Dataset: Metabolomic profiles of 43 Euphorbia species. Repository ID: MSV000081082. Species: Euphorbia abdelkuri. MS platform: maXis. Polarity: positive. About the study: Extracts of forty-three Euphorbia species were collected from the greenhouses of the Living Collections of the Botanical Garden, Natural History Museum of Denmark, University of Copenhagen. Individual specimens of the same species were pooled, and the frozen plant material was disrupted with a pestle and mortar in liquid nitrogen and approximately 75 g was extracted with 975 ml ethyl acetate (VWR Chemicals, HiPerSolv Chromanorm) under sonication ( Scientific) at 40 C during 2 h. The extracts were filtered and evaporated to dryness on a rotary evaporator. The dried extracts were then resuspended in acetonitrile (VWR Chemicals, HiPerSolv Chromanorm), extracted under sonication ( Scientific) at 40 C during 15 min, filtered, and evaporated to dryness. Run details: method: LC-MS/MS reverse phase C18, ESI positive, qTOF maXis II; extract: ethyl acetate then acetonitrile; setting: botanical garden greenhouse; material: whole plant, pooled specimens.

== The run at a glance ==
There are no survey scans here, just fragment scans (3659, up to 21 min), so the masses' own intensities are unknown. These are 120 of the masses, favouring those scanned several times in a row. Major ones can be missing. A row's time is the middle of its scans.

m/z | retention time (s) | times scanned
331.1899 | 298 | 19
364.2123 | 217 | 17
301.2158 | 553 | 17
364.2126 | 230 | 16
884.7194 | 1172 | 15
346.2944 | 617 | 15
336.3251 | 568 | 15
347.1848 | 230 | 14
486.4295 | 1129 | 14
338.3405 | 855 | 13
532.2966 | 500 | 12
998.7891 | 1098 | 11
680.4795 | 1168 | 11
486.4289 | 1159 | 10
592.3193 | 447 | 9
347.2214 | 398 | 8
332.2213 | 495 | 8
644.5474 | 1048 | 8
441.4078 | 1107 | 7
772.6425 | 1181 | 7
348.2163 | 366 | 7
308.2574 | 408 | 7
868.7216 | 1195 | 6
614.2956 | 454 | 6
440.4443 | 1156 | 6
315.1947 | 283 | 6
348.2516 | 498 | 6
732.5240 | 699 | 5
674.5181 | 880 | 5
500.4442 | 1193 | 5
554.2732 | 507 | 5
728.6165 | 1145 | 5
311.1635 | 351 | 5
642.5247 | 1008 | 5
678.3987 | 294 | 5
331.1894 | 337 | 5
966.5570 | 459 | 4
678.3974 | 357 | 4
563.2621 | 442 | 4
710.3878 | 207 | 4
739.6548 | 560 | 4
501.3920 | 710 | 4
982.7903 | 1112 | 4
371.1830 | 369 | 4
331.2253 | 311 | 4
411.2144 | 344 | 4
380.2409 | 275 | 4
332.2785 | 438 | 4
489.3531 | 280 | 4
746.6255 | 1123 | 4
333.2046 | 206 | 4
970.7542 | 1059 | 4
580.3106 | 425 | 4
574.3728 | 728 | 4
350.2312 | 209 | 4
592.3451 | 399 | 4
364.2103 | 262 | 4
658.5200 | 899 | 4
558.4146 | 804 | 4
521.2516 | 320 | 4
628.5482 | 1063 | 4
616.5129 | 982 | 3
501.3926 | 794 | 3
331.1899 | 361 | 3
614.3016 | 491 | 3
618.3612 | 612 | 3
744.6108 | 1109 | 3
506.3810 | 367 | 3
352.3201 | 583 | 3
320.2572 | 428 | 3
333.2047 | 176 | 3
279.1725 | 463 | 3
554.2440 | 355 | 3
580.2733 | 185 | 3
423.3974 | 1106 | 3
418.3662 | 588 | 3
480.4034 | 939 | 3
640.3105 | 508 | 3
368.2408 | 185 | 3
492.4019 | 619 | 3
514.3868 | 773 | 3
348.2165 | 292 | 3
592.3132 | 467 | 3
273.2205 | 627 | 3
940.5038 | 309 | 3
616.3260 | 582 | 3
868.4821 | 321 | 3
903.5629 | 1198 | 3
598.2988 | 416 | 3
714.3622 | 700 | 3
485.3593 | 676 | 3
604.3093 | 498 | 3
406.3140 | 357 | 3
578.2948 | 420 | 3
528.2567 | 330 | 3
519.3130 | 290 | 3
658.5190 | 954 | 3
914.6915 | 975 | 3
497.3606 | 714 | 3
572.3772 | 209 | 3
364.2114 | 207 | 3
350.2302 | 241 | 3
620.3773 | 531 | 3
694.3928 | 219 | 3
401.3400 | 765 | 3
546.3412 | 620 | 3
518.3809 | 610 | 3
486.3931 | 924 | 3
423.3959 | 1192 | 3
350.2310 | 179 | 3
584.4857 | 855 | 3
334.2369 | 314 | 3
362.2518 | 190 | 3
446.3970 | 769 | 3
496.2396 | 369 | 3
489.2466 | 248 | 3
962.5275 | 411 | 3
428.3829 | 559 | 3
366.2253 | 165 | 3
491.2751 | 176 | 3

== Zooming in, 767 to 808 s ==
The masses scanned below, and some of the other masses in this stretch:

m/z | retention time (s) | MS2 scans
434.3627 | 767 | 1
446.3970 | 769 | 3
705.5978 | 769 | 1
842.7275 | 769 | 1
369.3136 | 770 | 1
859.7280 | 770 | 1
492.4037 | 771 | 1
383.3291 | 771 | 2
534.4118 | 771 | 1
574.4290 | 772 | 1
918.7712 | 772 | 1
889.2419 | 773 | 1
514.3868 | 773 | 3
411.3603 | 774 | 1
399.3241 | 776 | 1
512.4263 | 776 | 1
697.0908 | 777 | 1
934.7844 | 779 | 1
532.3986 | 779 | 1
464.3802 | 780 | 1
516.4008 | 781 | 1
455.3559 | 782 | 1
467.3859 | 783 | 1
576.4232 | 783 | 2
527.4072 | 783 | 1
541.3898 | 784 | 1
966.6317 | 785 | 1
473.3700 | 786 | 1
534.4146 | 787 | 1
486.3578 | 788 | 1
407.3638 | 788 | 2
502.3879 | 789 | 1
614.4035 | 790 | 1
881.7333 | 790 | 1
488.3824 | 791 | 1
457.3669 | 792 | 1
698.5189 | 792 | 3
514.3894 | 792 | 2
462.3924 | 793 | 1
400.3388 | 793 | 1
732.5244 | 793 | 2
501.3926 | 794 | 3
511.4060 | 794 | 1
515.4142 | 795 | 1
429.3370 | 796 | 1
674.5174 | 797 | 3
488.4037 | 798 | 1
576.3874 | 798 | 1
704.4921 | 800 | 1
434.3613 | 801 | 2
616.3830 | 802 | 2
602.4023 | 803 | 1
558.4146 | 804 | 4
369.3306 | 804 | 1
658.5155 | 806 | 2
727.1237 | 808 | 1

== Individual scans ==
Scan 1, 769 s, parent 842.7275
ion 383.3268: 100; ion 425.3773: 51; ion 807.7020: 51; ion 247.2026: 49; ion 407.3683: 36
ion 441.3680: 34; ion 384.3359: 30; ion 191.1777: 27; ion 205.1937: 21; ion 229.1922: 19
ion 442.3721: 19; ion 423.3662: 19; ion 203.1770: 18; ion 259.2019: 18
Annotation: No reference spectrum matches. No confident formula.

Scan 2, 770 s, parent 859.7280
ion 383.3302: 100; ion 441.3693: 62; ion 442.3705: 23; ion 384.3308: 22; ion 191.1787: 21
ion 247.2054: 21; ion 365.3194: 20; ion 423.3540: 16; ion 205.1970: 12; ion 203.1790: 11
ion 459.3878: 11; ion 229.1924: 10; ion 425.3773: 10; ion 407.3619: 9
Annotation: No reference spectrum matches. No confident formula.

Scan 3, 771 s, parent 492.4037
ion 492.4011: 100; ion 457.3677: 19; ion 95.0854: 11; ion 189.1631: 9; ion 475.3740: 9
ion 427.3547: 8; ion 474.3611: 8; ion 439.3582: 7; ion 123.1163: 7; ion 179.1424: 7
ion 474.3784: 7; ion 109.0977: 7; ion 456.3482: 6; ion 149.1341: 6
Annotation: Tentative composition C30H54NO4+. This scan alone may not settle the call.

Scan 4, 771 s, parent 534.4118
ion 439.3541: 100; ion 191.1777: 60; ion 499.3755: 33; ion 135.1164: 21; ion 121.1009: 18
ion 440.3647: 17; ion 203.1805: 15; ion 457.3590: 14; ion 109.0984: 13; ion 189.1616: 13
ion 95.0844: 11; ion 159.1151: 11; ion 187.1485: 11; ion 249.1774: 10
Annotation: Ion C32H56NO5+, likely [M+NH4]+ of C32H52O5; structure open. Confidence 0.97. Likely class: Prenol lipids.
Peak formulas, by exact mass:
95.0844: C7H11+
135.1164: C10H15+
159.1151: C12H15+
189.1616: C14H21+
439.3541: C30H47O2+
499.3755: C32H51O4+ (H2O + NH3 lost)

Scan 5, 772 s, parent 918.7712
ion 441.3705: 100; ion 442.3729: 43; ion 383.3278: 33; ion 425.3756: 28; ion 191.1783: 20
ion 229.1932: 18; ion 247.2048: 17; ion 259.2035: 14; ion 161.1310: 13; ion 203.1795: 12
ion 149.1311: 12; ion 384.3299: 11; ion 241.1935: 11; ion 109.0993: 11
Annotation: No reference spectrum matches. No confident formula. By mass alone: 161.1310 C12H17+.

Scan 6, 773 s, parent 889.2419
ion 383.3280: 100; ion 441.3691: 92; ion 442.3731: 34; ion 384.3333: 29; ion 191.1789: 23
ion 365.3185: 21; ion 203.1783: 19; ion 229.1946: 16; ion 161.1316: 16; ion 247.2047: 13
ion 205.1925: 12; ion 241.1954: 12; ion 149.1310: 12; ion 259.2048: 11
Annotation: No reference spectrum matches. No confident formula. By mass alone: 161.1316 C12H17+.

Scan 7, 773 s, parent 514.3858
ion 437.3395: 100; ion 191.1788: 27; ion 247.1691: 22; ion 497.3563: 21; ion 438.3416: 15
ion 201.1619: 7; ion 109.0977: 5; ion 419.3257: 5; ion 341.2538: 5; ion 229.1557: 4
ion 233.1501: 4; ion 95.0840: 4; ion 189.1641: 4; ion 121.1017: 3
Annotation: Tentative composition C32H52NO4+. This scan alone may not settle the call. Confidence 0.74.
Peak formulas, by exact mass:
201.1619: C15H21+
437.3395: C30H45O2+ (C2H7NO2 lost)

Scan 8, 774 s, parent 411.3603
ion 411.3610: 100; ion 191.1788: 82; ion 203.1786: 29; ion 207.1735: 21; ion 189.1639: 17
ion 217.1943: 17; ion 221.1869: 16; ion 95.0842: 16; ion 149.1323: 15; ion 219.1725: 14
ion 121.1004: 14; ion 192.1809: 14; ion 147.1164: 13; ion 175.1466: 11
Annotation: Ion formula C29H47O+; adduct and structure open. Confidence 1.00.
Peak formulas, by exact mass:
95.0842: C7H11+
147.1164: C11H15+
175.1466: C13H19+
203.1786: C15H23+
207.1735: C14H23O+
217.1943: C16H25+ (C13H22O lost)
219.1725: C15H23O+ (C14H24 lost)
411.3610: C29H47O+ precursor

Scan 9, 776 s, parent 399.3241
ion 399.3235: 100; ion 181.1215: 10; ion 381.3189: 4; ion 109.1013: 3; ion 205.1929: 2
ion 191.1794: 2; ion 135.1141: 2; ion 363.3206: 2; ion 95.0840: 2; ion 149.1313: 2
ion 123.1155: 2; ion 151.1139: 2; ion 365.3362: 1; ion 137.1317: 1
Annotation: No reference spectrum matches. No confident formula. Precursor loses H2S to 365.3362. By mass alone: 137.1317 C10H17+, 123.1155 C9H15+.

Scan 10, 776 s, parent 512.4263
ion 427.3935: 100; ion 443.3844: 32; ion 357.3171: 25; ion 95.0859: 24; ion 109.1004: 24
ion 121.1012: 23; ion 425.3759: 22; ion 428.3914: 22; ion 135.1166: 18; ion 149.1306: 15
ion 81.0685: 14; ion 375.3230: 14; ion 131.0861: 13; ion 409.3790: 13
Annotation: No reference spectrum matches. No confident formula. By mass alone: 135.1166 C10H15+, 109.1004 C8H13+.

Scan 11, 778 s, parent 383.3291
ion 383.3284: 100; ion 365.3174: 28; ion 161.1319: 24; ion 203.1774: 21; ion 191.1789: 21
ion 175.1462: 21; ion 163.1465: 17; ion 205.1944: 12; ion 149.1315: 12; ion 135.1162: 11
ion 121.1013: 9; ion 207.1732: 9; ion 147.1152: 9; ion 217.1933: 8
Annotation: Ion formula C27H43O+; adduct and structure open. Confidence 0.99.
Peak formulas, by exact mass:
135.1162: C10H15+
147.1152: C11H15+
161.1319: C12H17+
163.1465: C12H19+
175.1462: C13H19+
203.1774: C15H23+ (C12H20O lost)
205.1944: C15H25+ (C12H18O lost)
207.1732: C14H23O+ (C13H20 lost)
217.1933: C16H25+ (C11H18O lost)
365.3174: C27H41+ (H2O lost)
383.3284: C27H43O+ precursor

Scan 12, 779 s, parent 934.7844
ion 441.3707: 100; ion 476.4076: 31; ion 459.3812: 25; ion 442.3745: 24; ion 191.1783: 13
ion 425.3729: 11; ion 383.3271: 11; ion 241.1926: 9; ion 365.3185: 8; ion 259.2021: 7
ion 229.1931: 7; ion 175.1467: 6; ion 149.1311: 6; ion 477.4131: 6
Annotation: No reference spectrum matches. No confident formula.

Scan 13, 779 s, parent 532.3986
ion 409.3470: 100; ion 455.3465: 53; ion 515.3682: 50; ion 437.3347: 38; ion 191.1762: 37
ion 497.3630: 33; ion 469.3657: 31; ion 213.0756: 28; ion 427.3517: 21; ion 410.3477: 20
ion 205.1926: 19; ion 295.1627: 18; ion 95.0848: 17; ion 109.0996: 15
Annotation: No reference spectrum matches. No confident formula. By mass alone: 95.0848 C7H11+.

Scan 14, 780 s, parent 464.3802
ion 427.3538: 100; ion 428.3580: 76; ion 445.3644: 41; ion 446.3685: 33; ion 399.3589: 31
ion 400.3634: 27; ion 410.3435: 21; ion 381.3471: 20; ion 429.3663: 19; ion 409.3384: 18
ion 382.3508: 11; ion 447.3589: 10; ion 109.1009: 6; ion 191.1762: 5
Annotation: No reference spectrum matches. No confident formula. Precursor loses H2O to 446.3685, 2 H2O to 428.3580, CH2O2 + H2O to 400.3634. By mass alone: 109.1009 C8H13+.

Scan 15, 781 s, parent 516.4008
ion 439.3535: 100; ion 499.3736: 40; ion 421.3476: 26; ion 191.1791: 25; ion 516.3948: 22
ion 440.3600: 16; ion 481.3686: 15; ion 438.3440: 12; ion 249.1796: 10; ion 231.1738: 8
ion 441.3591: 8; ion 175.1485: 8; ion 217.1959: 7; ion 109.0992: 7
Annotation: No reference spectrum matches. No confident formula. Precursor loses NH3 to 499.3736.

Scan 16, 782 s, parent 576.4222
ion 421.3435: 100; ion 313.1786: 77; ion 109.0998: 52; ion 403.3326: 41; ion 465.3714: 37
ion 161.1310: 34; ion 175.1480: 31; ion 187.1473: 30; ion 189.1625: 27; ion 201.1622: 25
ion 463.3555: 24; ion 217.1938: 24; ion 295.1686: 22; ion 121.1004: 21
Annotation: Ion C34H58NO6+, likely [M+NH4]+ of C34H54O6; structure open. Confidence 0.99.
Peak formulas, by exact mass:
109.0998: C8H13+
161.1310: C12H17+
187.1473: C14H19+
189.1625: C14H21+
201.1622: C15H21+
217.1938: C16H25+
295.1686: C20H23O2+
313.1786: C20H25O3+
463.3555: C32H47O2+
465.3714: C32H49O2+

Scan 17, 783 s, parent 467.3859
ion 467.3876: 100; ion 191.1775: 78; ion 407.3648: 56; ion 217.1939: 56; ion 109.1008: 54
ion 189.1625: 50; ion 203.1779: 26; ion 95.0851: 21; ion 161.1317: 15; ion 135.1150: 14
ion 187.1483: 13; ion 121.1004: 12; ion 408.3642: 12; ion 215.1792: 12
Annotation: Ion formula C32H51O2+; adduct and structure open. Confidence 1.00.
Peak formulas, by exact mass:
95.0851: C7H11+
109.1008: C8H13+
135.1150: C10H15+
161.1317: C12H17+
189.1625: C14H21+
203.1779: C15H23+
217.1939: C16H25+
407.3648: C30H47+ (C2H4O2 lost)
467.3876: C32H51O2+ precursor

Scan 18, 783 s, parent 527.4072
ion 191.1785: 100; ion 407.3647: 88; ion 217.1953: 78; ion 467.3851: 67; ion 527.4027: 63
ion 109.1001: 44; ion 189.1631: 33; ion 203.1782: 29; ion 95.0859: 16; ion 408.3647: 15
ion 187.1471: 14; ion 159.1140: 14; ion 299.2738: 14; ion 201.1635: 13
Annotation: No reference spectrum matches. No confident formula. Precursor loses C2H4O2 to 467.3851. By mass alone: 109.1001 C8H13+.

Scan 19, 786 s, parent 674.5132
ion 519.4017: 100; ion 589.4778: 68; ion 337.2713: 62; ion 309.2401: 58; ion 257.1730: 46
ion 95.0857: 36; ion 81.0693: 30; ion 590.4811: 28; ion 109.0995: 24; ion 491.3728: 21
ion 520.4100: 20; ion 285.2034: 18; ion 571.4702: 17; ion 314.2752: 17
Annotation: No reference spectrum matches. No confident formula. By mass alone: 81.0693 C6H9+.

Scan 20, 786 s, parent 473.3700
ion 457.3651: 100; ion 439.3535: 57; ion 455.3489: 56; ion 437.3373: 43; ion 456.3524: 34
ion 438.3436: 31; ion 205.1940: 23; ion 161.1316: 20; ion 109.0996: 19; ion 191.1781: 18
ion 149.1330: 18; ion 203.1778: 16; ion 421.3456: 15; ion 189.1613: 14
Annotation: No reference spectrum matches. No confident formula. By mass alone: 161.1316 C12H17+.

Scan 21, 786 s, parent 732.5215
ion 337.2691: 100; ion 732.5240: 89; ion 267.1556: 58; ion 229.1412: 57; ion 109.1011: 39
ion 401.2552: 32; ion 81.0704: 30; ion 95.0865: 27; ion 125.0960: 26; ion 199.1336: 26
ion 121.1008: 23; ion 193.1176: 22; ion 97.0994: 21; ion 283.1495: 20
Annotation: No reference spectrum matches. No confident formula. By mass alone: 125.0960 C8H13O+, 109.1011 C8H13+.

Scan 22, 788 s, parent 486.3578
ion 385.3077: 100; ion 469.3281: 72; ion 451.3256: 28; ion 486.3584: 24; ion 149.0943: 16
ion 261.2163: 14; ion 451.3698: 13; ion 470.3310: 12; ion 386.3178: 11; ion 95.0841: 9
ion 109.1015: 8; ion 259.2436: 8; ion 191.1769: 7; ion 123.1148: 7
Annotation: Ion C30H48NO4+, likely [M+NH4]+ of C30H44O4; structure open. Confidence 0.81.
Peak formulas, by exact mass:
95.0841: C7H11+
149.0943: C10H13O+
385.3077: C26H41O2+ (C4H7NO2 lost)
469.3281: C30H45O4+ (NH3 lost)
486.3584: C30H48NO4+ precursor

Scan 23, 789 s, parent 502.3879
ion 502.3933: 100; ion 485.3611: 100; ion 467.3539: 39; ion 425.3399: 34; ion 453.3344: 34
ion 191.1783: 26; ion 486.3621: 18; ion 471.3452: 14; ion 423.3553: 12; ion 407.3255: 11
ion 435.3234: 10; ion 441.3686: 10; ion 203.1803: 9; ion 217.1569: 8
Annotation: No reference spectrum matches. No confident formula. Precursor loses NH3 to 485.3611, CH5N to 471.3452.

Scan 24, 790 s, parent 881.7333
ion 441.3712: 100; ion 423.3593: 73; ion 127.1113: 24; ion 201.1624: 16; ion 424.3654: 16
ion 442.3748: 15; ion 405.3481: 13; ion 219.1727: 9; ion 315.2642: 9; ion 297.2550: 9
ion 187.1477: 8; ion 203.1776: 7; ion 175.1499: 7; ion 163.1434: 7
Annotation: Ion formula C60H97O4+; adduct and structure open. Confidence 0.95.
Peak formulas, by exact mass:
127.1113: C8H15O+
187.1477: C14H19+
201.1624: C15H21+
203.1776: C15H23+
219.1727: C15H23O+
297.2550: C22H33+
405.3481: C30H45+
423.3593: C30H47O+
441.3712: C30H49O2+

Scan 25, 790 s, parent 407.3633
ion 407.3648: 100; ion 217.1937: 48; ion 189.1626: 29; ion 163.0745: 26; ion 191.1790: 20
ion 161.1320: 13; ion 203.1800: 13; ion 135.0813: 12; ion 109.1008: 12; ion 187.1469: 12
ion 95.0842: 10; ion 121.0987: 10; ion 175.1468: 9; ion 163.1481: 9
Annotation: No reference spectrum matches. No confident formula. By mass alone: 161.1320 C12H17+, 109.1008 C8H13+, 95.0842 C7H11+.

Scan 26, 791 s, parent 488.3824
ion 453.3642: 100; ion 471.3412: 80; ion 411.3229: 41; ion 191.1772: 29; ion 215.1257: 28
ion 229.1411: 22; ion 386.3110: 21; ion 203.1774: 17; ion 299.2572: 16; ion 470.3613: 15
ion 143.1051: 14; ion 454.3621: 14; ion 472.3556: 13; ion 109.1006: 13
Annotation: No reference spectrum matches. No confident formula. By mass alone: 109.1006 C8H13+.

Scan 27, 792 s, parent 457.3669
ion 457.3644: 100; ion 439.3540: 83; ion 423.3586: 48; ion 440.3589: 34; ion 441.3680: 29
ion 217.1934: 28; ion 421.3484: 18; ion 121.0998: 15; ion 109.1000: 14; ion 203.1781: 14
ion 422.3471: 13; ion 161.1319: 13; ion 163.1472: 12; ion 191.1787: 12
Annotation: Ion formula C30H49O3+; adduct and structure open. Confidence 1.00.
Peak formulas, by exact mass:
109.1000: C8H13+
161.1319: C12H17+
163.1472: C12H19+
203.1781: C15H23+
217.1934: C16H25+
439.3540: C30H47O2+ (H2O lost)
457.3644: C30H49O3+ precursor

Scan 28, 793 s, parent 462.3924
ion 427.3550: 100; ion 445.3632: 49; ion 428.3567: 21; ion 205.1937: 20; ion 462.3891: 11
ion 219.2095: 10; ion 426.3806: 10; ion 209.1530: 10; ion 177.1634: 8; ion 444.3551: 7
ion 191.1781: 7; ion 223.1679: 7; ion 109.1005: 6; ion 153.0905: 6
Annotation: The ion is best explained as C29H52NO3+.
Peak formulas, by exact mass:
109.1005: C8H13+
153.0905: C9H13O2+
177.1634: C13H21+
205.1937: C15H25+
209.1530: C13H21O2+
219.2095: C16H27+
223.1679: C14H23O2+
427.3550: C29H47O2+ (H2O + NH3 lost)
445.3632: C29H49O3+ (NH3 lost)
462.3891: C29H52NO3+ precursor

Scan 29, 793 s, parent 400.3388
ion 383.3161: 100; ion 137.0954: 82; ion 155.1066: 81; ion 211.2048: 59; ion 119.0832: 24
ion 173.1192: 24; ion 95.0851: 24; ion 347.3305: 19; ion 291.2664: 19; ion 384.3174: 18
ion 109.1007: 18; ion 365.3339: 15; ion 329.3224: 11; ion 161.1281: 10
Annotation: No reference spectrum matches. No confident formula. By mass alone: 137.0954 C9H13O+, 109.1007 C8H13+, 95.0851 C7H11+.

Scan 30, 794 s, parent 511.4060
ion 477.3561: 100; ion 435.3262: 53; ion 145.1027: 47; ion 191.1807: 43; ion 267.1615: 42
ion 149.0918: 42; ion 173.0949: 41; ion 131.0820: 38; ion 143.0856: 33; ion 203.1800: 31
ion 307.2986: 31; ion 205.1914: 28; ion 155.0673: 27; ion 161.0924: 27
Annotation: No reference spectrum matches. No confident formula.

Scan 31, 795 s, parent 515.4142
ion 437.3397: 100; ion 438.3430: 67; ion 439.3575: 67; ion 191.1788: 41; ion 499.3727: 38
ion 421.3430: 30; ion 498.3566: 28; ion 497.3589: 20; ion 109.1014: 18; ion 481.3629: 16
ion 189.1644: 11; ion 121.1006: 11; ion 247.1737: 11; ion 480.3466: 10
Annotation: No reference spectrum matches. No confident formula.

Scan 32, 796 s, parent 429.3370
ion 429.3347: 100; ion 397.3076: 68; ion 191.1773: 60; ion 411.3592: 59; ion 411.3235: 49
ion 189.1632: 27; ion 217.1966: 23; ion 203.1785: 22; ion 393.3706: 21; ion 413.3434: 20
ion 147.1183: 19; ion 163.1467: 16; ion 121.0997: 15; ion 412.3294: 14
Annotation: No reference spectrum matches. No confident formula. By mass alone: 163.1467 C12H19+.

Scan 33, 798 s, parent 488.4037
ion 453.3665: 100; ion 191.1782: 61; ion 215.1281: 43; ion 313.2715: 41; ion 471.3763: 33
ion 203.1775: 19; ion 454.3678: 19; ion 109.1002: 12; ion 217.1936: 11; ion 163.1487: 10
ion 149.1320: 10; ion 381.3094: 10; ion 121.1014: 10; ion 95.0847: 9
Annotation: Level 4: C26H54N3O5+.
Peak formulas, by exact mass:
95.0847: C7H11+
109.1002: C8H13+
203.1775: C15H23+
215.1281: C14H17NO+•
217.1936: C16H25+
313.2715: C19H37O3+ (C7H17N3O2 lost)
453.3665: C26H49N2O4+ (H2O + NH3 lost)
471.3763: C26H51N2O5+ (NH3 lost)

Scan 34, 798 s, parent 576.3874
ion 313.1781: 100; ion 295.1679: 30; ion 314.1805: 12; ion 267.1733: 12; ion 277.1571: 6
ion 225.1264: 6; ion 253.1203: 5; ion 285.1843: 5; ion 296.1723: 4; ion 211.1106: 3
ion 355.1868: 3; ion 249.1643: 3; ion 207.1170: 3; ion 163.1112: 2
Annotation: Ion C33H54NO7+, likely [M+NH4]+ of C33H50O7; structure open. Confidence 0.96. Likely class: Prenol lipids.
Peak formulas, by exact mass:
225.1264: C16H17O+
253.1203: C17H17O2+
267.1733: C19H23O+
277.1571: C20H21O+
285.1843: C19H25O2+
295.1679: C20H23O2+
313.1781: C20H25O3+

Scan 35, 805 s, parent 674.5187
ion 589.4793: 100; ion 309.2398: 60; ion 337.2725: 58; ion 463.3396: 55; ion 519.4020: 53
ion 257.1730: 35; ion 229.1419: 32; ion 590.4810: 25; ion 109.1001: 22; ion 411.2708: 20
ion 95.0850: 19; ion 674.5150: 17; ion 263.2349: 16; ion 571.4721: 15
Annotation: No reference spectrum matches. No confident formula. By mass alone: 109.1001 C8H13+, 95.0850 C7H11+.

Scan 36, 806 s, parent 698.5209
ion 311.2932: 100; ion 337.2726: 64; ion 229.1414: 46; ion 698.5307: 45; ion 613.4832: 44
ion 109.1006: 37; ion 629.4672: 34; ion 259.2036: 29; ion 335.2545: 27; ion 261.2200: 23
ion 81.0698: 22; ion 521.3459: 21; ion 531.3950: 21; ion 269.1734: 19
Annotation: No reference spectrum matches. No confident formula. By mass alone: 109.1006 C8H13+, 81.0698 C6H9+.

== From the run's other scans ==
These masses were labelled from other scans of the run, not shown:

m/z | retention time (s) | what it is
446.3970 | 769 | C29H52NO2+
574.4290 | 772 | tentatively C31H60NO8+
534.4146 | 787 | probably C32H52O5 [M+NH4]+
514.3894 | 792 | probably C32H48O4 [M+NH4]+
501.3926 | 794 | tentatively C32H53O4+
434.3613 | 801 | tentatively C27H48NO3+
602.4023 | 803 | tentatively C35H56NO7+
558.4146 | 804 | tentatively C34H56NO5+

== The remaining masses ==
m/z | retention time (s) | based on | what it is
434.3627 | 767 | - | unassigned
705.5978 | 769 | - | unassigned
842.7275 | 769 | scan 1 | unassigned
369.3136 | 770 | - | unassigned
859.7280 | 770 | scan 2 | unassigned
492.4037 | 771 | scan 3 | tentatively C30H54NO4+
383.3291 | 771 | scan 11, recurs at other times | C27H43O+ (perhaps background, or a peak's tail)
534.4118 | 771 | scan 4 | probably C32H52O5 [M+NH4]+
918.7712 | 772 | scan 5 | unassigned
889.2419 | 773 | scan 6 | unassigned
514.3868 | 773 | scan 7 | tentatively C32H52NO4+
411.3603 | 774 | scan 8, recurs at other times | C29H47O+ (perhaps background, or a peak's tail)
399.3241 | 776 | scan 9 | unassigned
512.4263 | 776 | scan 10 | unassigned
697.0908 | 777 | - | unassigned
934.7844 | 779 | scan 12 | unassigned
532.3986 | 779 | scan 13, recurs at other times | unassigned (perhaps background, or a peak's tail)
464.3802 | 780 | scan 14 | unassigned
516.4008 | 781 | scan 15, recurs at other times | unassigned (perhaps background, or a peak's tail)
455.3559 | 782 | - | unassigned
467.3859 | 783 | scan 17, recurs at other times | C32H51O2+ (perhaps background, or a peak's tail)
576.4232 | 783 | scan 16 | probably C34H54O6 [M+NH4]+
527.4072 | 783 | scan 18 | unassigned
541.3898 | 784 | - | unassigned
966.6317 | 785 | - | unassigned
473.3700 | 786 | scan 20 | unassigned
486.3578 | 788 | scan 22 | probably C30H44O4 [M+NH4]+
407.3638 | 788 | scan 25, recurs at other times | unassigned (perhaps background, or a peak's tail)
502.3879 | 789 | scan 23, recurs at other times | unassigned (perhaps background, or a peak's tail)
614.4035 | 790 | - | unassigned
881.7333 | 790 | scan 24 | C60H97O4+
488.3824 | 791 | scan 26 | unassigned
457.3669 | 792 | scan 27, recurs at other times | C30H49O3+ (perhaps background, or a peak's tail)
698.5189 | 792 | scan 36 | unassigned
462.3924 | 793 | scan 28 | C29H52NO3+
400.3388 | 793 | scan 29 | unassigned
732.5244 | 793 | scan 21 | unassigned
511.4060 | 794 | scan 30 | unassigned
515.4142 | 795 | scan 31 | unassigned
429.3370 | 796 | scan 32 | unassigned
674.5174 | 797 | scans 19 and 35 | unassigned
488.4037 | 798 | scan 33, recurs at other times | C26H54N3O5+ (perhaps background, or a peak's tail)
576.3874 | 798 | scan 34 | probably C33H50O7 [M+NH4]+
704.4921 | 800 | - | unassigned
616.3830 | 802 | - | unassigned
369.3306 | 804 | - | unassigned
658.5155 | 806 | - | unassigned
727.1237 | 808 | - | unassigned